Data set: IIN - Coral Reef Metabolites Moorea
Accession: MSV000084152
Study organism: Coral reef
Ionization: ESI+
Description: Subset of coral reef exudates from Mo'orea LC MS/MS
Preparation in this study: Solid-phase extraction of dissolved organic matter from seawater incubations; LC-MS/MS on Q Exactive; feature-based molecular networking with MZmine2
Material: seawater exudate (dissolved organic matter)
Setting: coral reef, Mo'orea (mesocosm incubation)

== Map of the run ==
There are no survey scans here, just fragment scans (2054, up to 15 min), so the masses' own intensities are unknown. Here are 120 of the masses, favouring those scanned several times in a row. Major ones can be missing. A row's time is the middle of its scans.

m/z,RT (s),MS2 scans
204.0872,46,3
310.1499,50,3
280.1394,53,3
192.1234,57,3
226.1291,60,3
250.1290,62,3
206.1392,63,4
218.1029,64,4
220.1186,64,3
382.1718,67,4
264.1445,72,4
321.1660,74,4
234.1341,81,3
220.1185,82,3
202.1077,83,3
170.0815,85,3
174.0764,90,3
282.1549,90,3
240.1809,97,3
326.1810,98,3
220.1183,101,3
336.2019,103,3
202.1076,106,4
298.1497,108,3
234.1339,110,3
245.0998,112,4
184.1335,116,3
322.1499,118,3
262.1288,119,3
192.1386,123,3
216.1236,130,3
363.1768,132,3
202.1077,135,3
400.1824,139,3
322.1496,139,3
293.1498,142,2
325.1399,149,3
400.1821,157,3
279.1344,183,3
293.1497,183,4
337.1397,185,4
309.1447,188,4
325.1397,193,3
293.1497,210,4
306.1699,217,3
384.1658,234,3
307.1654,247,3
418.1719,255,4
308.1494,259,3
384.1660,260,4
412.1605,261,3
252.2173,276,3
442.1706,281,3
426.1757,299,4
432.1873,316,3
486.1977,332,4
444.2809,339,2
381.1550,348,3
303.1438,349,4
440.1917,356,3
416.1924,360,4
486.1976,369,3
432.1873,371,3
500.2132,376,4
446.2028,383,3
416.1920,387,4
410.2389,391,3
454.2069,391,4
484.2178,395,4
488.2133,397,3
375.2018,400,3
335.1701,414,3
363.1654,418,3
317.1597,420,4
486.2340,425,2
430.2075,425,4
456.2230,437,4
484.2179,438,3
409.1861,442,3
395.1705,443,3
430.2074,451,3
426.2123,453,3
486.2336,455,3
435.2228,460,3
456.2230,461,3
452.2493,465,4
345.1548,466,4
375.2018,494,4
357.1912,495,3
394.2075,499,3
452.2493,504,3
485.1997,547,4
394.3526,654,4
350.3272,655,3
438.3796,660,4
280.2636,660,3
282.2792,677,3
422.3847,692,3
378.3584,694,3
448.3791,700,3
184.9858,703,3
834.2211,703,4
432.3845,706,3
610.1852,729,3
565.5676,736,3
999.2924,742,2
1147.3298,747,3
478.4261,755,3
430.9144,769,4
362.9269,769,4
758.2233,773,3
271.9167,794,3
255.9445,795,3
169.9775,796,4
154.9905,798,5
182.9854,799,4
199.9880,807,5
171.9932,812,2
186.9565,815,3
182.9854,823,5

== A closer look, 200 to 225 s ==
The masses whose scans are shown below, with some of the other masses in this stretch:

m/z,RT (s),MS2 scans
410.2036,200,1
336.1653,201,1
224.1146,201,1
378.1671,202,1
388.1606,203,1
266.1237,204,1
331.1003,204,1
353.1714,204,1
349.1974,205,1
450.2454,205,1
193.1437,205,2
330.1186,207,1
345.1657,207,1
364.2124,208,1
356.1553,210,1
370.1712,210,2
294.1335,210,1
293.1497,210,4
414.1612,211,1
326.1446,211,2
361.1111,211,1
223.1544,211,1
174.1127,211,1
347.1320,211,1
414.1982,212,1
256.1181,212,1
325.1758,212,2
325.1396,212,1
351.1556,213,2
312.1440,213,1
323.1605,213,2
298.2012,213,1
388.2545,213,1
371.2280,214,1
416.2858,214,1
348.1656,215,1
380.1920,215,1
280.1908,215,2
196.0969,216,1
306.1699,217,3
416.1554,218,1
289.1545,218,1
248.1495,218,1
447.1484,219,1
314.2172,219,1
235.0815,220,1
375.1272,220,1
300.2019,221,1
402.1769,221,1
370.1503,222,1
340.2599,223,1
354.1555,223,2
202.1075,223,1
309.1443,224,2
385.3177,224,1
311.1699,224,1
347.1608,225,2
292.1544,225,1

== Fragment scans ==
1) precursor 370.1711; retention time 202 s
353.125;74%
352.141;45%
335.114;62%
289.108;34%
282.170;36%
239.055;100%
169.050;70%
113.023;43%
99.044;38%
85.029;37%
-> Ion C14H28NO10+, likely [M+NH4]+ of C14H24O10; structure open.

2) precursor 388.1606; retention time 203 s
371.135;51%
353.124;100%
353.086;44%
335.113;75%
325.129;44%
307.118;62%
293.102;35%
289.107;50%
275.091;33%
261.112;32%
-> Ion C17H26NO9+, likely [M+NH4]+ of C17H22O9; structure open. Class: Prenol lipids.
Annotated peaks:
  261.112: C15H17O4+
  275.091: C15H15O5+
  289.107: C16H17O5+
  293.102: C15H17O6+
  307.118: C16H19O6+
  325.129: C16H21O7+ (loss of CH5NO2)
  335.113: C17H19O7+ (loss of 2 H2O + NH3)
  353.124: C17H21O8+ (loss of H2O + NH3)
  371.135: C17H23O9+ (loss of NH3)

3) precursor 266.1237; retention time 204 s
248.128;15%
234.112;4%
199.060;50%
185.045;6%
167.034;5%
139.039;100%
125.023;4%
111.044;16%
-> Ion C10H20NO7+, likely [M+NH4]+ of C10H16O7; structure open.
Annotated peaks:
  111.044: C6H7O2+
  139.039: C7H7O3+
  167.034: C8H7O4+
  185.045: C8H9O5+
  199.060: C9H11O5+

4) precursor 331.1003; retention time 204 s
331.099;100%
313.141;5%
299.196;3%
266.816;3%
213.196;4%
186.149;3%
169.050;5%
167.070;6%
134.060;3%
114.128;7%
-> The ion is C12H20NaO9+. Another ion of the same compound would help confirm this.

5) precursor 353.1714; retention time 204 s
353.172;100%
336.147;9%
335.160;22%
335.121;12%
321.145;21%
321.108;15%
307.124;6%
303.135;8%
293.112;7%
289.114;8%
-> Losses from the precursor: H2O to 335.160, CH4O to 321.145.

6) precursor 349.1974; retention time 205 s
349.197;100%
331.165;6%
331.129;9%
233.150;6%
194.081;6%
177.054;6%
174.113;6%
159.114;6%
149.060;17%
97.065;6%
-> Low-mass fragments fit 174.113 C8H16NO3+, 97.065 C6H9O+.

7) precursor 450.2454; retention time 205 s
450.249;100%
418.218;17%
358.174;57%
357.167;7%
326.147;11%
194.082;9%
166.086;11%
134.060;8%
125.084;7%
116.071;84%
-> Losses from the precursor: CH4O to 418.218. Low-mass fragments fit 116.071 C5H10NO2+.

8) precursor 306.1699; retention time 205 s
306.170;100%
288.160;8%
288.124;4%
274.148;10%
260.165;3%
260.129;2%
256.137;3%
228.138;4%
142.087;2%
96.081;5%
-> The ion is C17H24NO4+.
Annotated peaks:
  96.081: C6H10N+
  142.087: C7H12NO2+
  228.138: C15H18NO+ (loss of C2H6O3)
  260.165: C16H22NO2+ (loss of CH2O2)
  288.160: C17H22NO3+ (loss of H2O)
  306.170: precursor
Chance of each structure for C17H23NO4 [M+H]+:
  0.13 COC1CC=C2CCN3CCCC4(O)COC(=O)C=C4C23C1
  0.13 COC1CC=C2CCN3CCCC4(CO)OC(=O)C=C4C23C1
  0.74 something else

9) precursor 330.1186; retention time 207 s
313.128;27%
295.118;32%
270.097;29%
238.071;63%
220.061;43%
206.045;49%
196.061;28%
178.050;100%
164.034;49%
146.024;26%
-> Tentative composition C14H20NO8+.
Annotated peaks:
  164.034: C8H6NO3+
  178.050: C9H8NO3+
  196.061: C9H10NO4+
  220.061: C11H10NO4+
  238.071: C11H12NO5+ (loss of C3H8O3)
  270.097: C12H16NO6+ (loss of C2H4O2)

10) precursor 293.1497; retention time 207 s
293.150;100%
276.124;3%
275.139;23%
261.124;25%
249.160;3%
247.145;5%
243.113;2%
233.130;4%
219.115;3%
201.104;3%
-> The ion is C15H21N2O4+. A better scan would help confirm this.
Annotated peaks:
  243.113: C14H15N2O2+
  247.145: C14H19N2O2+ (loss of CH2O2)
  249.160: C14H21N2O2+ (loss of CO2)
  261.124: C14H17N2O3+ (loss of CH4O)
  275.139: C15H19N2O3+ (loss of H2O)
  276.124: C15H18NO4+ (loss of NH3)
  293.150: precursor

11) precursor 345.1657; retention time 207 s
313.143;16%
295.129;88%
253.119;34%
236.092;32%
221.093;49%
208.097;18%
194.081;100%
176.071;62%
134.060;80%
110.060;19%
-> Tentative composition C15H25N2O7+.
Annotated peaks:
  110.060: C6H8NO+
  134.060: C8H8NO+
  176.071: C10H10NO2+
  194.081: C10H12NO3+
  208.097: C11H14NO3+
  236.092: C12H14NO4+
  253.119: C12H17N2O4+ (loss of C3H8O3)
  295.129: C14H19N2O5+

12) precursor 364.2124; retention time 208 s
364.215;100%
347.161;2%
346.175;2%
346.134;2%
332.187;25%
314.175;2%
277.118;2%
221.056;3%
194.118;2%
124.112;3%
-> Losses from the precursor: CH4O to 332.187. Low-mass fragments fit 124.112 C8H14N+. Candidate ion formulas, none certain: C20H30NO5+, score 0.40.

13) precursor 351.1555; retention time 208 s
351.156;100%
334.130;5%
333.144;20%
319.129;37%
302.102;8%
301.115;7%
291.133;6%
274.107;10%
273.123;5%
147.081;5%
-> Tentative composition C17H23N2O6+. A better scan would help confirm this.
Annotated peaks:
  147.081: C10H11O+
  273.123: C15H17N2O3+ (loss of C2H6O3)
  274.107: C15H16NO4+ (loss of C2H7NO2)
  302.102: C16H16NO5+
  319.129: C16H19N2O5+ (loss of CH4O)
  333.144: C17H21N2O5+ (loss of H2O)
  351.156: precursor

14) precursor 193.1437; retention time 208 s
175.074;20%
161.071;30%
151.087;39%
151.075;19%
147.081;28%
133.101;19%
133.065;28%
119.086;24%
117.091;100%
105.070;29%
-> Low-mass fragments fit 117.091 C6H13O2+.

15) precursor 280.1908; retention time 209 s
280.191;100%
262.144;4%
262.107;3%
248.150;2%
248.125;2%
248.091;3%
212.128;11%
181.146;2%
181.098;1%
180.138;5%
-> Tentative composition C16H26NO3+.
Annotated peaks:
  180.138: C11H18NO+
  212.128: C11H18NO3+ (loss of C5H8)
  280.191: precursor

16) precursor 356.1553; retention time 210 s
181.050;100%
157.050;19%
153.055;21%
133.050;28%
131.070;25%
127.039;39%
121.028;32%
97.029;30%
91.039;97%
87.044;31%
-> Ion C13H26NO10+, likely [M+NH4]+ of C13H22O10; structure open. A better scan would help confirm this.
Annotated peaks:
  87.044: C4H7O2+
  91.039: C3H7O3+
  97.029: C5H5O2+
  121.028: C7H5O2+
  127.039: C6H7O3+
  131.070: C6H11O3+
  133.050: C5H9O4+
  153.055: C8H9O3+
  157.050: C7H9O4+
  181.050: C9H9O4+

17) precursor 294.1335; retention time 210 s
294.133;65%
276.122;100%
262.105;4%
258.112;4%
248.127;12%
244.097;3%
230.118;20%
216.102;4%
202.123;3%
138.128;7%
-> The ion is C15H20NO5+.
Annotated peaks:
  138.128: C9H16N+
  230.118: C14H16NO2+ (loss of CH2O2 + H2O)
  248.127: C14H18NO3+ (loss of CH2O2)
  276.122: C15H18NO4+ (loss of H2O)
  294.133: precursor

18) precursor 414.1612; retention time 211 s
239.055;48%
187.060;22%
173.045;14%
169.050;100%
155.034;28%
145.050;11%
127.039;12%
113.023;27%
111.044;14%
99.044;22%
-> Low-mass fragments fit 173.045 C7H9O5+, 169.050 C8H9O4+, 155.034 C7H7O4+, 145.050 C6H9O4+, 127.039 C6H7O3+, 113.023 C5H5O3+, 111.044 C6H7O2+, 99.044 C5H7O2+.

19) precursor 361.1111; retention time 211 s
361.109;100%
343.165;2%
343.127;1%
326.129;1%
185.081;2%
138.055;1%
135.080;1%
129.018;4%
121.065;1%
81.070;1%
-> Comes out with scan 16, and together they fit one molecule, C13H22O10, as [M+NH4]+ there and [M+Na]+ here. The ion is then C13H22NaO10+.
Annotated peaks:
  81.070: C6H9+
  121.065: C8H9O+
  129.018: C5H5O4+
  135.080: C9H11O+
  185.081: C9H13O4+
  361.109: precursor

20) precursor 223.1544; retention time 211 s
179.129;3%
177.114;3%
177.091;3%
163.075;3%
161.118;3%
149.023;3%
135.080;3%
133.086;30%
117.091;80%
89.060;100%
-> [M+H]+ of C10H22O5; best candidate, uncertain: 3,6,9,12-Tetraoxatetradecan-1-ol, CCOCCOCCOCCOCCO. Class: Organooxygen compounds.
Annotated peaks:
  89.060: C4H9O2+
  117.091: C6H13O2+
  133.086: C6H13O3+ (loss of C4H10O2)
Chance of each structure for C10H22O5 [M+H]+:
  0.57 3,6,9,12-Tetraoxatetradecan-1-ol, CCOCCOCCOCCOCCO
  0.43 something else

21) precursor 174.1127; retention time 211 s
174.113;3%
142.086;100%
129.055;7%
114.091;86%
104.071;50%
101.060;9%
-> Ion C8H16NO3+, likely [M+H]+ of C8H15NO3; structure open.
Annotated peaks:
  101.060: C5H9O2+ (loss of C3H7NO)
  104.071: C4H10NO2+ (loss of C4H6O)
  114.091: C6H12NO+ (loss of C2H4O2)
  129.055: C6H9O3+ (loss of C2H7N)
  142.086: C7H12NO2+ (loss of CH4O)
  174.113: precursor
Chance of each structure for C8H15NO3 [M+H]+:
  0.18 methyl 5-(ethylamino)-5-oxopentanoate, CCNC(=O)CCCC(=O)OC
  0.82 something else

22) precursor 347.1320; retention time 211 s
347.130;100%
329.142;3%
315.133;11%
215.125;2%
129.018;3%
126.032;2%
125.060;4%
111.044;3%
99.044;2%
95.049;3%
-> Low-mass fragments fit 129.018 C5H5O4+, 125.060 C7H9O2+, 111.044 C6H7O2+, 99.044 C5H7O2+, 95.049 C6H7O+.

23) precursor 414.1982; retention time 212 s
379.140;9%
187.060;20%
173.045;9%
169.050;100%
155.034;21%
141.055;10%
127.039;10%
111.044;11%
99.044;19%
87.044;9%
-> Ion C16H32NO11+, likely [M+NH4]+ of C16H28O11; structure open. Class: Organooxygen compounds.
Annotated peaks:
  87.044: C4H7O2+
  99.044: C5H7O2+
  111.044: C6H7O2+
  127.039: C6H7O3+
  141.055: C7H9O3+
  155.034: C7H7O4+
  169.050: C8H9O4+
  173.045: C7H9O5+
  187.060: C8H11O5+

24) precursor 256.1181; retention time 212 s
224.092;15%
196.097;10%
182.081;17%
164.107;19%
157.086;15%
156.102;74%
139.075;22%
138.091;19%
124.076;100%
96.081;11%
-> The ion is C12H18NO5+.
Annotated peaks:
  96.081: C6H10N+
  124.076: C7H10NO+
  138.091: C8H12NO+
  139.075: C8H11O2+
  156.102: C8H14NO2+
  157.086: C8H13O3+ (loss of C4H5NO2)
  164.107: C10H14NO+ (loss of C2H4O4)
  182.081: C9H12NO3+ (loss of C3H6O2)
  196.097: C10H14NO3+ (loss of C2H4O2)
  224.092: C11H14NO4+ (loss of CH4O)

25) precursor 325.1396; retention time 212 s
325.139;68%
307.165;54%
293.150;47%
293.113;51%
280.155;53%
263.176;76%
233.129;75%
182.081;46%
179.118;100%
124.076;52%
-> Ion C15H21N2O6+, likely [M+H]+ of C15H20N2O6; structure open.
Annotated peaks:
  124.076: C7H10NO+
  179.118: C10H15N2O+
  182.081: C9H12NO3+
  233.129: C13H17N2O2+ (loss of C2H4O4)
  293.113: C14H17N2O5+ (loss of CH4O)
  325.139: precursor

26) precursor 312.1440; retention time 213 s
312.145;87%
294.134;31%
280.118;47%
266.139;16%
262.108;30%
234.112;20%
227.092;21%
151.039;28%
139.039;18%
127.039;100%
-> Ion C15H22NO6+, likely [M+H]+ of C15H21NO6; structure open.
Annotated peaks:
  127.039: C6H7O3+
  139.039: C7H7O3+
  151.039: C8H7O3+
  227.092: C11H15O5+ (loss of C4H7NO)
  234.112: C13H16NO3+ (loss of C2H6O3)
  262.108: C14H16NO4+
  266.139: C14H20NO4+ (loss of CH2O2)
  280.118: C14H18NO5+ (loss of CH4O)
  294.134: C15H20NO5+ (loss of H2O)
  312.145: precursor

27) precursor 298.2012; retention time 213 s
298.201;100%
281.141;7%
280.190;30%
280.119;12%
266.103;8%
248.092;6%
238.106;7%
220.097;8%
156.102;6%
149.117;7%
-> The ion is C16H28NO4+.

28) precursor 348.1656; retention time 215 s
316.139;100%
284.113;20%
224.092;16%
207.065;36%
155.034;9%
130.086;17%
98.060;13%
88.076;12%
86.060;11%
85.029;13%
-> Tentative composition C15H26NO8+.
Annotated peaks:
  85.029: C4H5O2+
  86.060: C4H8NO+
  88.076: C4H10NO+
  98.060: C5H8NO+
  130.086: C6H12NO2+
  155.034: C7H7O4+
  284.113: C13H18NO6+
  316.139: C14H22NO7+ (loss of CH4O)

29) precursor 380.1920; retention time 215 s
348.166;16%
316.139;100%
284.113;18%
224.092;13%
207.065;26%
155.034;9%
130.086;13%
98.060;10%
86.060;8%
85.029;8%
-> Ion C16H30NO9+, likely [M+H]+ of C16H29NO9; structure open.
Annotated peaks:
  85.029: C4H5O2+
  86.060: C4H8NO+
  98.060: C5H8NO+
  130.086: C6H12NO2+
  155.034: C7H7O4+
  207.065: C11H11O4+
  284.113: C13H18NO6+
  316.139: C14H22NO7+
  348.166: C15H26NO8+ (loss of CH4O)

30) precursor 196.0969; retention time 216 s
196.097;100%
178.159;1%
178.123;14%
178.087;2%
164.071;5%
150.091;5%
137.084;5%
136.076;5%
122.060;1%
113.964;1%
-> The ion is C10H14NO3+.
Annotated peaks:
  122.060: C7H8NO+ (loss of C3H6O2)
  136.076: C8H10NO+ (loss of C2H4O2)
  137.084: C8H11NO+•
  150.091: C9H12NO+ (loss of CH2O2)
  164.071: C9H10NO2+ (loss of CH4O)
  178.087: C10H12NO2+ (loss of H2O)
  196.097: precursor

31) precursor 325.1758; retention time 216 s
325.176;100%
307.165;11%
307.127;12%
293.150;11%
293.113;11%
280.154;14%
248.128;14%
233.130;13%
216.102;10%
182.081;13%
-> Tentative composition C16H25N2O5+.
Annotated peaks:
  182.081: C9H12NO3+
  216.102: C13H14NO2+
  248.128: C14H18NO3+ (loss of C2H7NO2)
  280.154: C15H22NO4+ (loss of CH3NO)
  293.150: C15H21N2O4+ (loss of CH4O)
  307.165: C16H23N2O4+ (loss of H2O)
  325.176: precursor

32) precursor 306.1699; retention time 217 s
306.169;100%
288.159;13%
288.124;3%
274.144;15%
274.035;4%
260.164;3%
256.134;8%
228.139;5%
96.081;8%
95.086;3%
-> Ion C17H24NO4+, likely [M+H]+ of C17H23NO4; structure open.
Annotated peaks:
  95.086: C7H11+
  96.081: C6H10N+
  228.139: C15H18NO+ (loss of C2H6O3)
  256.134: C16H18NO2+
  260.164: C16H22NO2+ (loss of CH2O2)
  274.144: C16H20NO3+ (loss of CH4O)
  306.169: precursor

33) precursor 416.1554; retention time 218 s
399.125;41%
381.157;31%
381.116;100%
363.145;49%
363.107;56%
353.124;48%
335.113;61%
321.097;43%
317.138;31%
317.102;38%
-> Ion C18H26NO10+, likely [M+NH4]+ of C18H22O10; structure open.
Annotated peaks:
  317.102: C17H17O6+
  321.097: C16H17O7+
  335.113: C17H19O7+
  353.124: C17H21O8+ (loss of CH5NO2)
  363.107: C18H19O8+ (loss of 2 H2O + NH3)

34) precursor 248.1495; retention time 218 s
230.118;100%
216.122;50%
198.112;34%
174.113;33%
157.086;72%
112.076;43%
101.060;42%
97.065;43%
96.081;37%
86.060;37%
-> Ion C11H22NO5+, likely [M+H]+ of C11H21NO5; structure open.
Annotated peaks:
  86.060: C4H8NO+
  96.081: C6H10N+
  97.065: C6H9O+
  101.060: C5H9O2+
  112.076: C6H10NO+
  157.086: C8H13O3+ (loss of C3H9NO2)
  174.113: C8H16NO3+ (loss of C3H6O2)
  198.112: C10H16NO3+
  216.122: C10H18NO4+ (loss of CH4O)

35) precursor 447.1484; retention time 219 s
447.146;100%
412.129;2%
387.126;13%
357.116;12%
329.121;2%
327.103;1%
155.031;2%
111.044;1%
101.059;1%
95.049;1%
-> Low-mass fragments fit 111.044 C6H7O2+, 101.059 C5H9O2+, 95.049 C6H7O+.

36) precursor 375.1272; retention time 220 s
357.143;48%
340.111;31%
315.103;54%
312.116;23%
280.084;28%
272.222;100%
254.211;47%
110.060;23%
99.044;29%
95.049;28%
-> Low-mass fragments fit 110.060 C6H8NO+, 99.044 C5H7O2+, 95.049 C6H7O+.

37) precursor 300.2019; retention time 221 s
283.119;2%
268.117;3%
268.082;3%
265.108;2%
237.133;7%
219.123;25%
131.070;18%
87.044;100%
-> [M+NH4]+ of C12H26O7; best candidate, uncertain: Hexaethylene glycol, OCCOCCOCCOCCOCCOCCO.
Annotated peaks:
  87.044: C4H7O2+
  131.070: C6H11O3+
  219.123: C10H19O5+
  237.133: C10H21O6+
Chance of each structure for C12H26O7 [M+NH4]+:
  0.60 Hexaethylene glycol, OCCOCCOCCOCCOCCOCCO
  0.40 something else

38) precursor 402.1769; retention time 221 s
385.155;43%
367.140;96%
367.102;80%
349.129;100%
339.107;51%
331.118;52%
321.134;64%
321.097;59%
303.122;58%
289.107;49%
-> Losses from the precursor: H2O + NH3 to 367.140.

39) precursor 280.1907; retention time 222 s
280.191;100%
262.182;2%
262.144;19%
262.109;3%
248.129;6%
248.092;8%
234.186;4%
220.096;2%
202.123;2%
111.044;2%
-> Losses from the precursor: CH2O2 to 234.186. Low-mass fragments fit 111.044 C6H7O2+.

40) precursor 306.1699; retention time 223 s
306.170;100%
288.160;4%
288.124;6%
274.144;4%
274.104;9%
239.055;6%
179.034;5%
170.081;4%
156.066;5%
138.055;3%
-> Tentative composition C17H24NO4+.
Annotated peaks:
  138.055: C7H8NO2+
  156.066: C7H10NO3+
  170.081: C8H12NO3+
  179.034: C9H7O4+
  274.144: C16H20NO3+ (loss of CH4O)
  288.160: C17H22NO3+ (loss of H2O)
  306.170: precursor

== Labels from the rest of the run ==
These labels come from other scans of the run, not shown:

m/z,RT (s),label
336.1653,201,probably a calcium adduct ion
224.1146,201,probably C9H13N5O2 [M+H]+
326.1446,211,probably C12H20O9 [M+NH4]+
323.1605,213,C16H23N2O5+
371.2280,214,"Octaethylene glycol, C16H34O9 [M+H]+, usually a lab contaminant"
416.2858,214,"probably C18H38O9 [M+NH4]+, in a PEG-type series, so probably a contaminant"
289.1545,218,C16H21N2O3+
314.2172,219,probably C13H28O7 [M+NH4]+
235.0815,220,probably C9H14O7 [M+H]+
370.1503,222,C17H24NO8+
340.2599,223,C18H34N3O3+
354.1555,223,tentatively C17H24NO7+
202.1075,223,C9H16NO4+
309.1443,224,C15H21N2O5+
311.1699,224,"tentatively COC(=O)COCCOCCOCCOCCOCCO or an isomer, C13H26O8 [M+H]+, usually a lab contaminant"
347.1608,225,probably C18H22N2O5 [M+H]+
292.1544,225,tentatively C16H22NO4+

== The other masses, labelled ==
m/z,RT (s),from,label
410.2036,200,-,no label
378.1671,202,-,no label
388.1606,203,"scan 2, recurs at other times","probably C17H22O9 [M+NH4]+ (perhaps background, or a peak's tail)"
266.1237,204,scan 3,probably C10H16O7 [M+NH4]+
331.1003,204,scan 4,probably C12H20NaO9+
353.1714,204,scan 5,no label
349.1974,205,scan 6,no label
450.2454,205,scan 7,no label
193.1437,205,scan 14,no label
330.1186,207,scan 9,tentatively C14H20NO8+
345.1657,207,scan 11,tentatively C15H25N2O7+
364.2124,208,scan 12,no label
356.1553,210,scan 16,probably C13H22O10 [M+NH4]+
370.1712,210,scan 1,probably C14H24O10 [M+NH4]+
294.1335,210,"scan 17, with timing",probably [M+H-H2O]+ of the molecule that gives 312.1440 (C15H21NO6)
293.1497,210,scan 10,probably C15H21N2O4+
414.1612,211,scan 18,no label
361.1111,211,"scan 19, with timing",probably [M+Na]+ of the molecule that gives 356.1553 (C13H22O10)
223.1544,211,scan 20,"tentatively 3,6,9,12-Tetraoxatetradecan-1-ol, C10H22O5 [M+H]+, usually a lab contaminant"
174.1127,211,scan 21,probably C8H15NO3 [M+H]+
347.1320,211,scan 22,no label
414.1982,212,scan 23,probably C16H28O11 [M+NH4]+
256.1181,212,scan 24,C12H18NO5+
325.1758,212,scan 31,tentatively C16H25N2O5+
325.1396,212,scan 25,probably C15H20N2O6 [M+H]+
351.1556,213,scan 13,tentatively C17H23N2O6+
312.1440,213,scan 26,probably C15H21NO6 [M+H]+
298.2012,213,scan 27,probably C16H28NO4+
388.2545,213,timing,"probably [M+NH4]+ of the molecule that gives 371.2280 (Octaethylene glycol), usually a lab contaminant"
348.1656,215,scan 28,tentatively C15H26NO8+
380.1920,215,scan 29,probably C16H29NO9 [M+H]+
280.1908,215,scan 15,tentatively C16H26NO3+
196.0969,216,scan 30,C10H14NO3+
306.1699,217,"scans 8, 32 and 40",probably C17H23NO4 [M+H]+
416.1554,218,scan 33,probably C18H22O10 [M+NH4]+
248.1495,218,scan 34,probably C11H21NO5 [M+H]+
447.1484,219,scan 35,no label
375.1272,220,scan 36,no label
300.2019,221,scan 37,"tentatively Hexaethylene glycol, C12H26O7 [M+NH4]+, usually a lab contaminant"
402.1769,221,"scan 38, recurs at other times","no label (perhaps background, or a peak's tail)"
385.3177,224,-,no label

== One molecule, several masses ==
- At 210 s, 2 masses probably come from one molecule, C13H22O10: 356.1553 [M+NH4]+ and 361.1111 [M+Na]+.
- At 213 s, 2 masses probably come from one molecule, C15H21NO6: 312.1440 [M+H]+ and 294.1335 [M+H-H2O]+.
- At 214 s, 2 masses probably come from one molecule, Octaethylene glycol (C16H34O9), usually a lab contaminant: 371.2280 [M+H]+ and 388.2545 [M+NH4]+.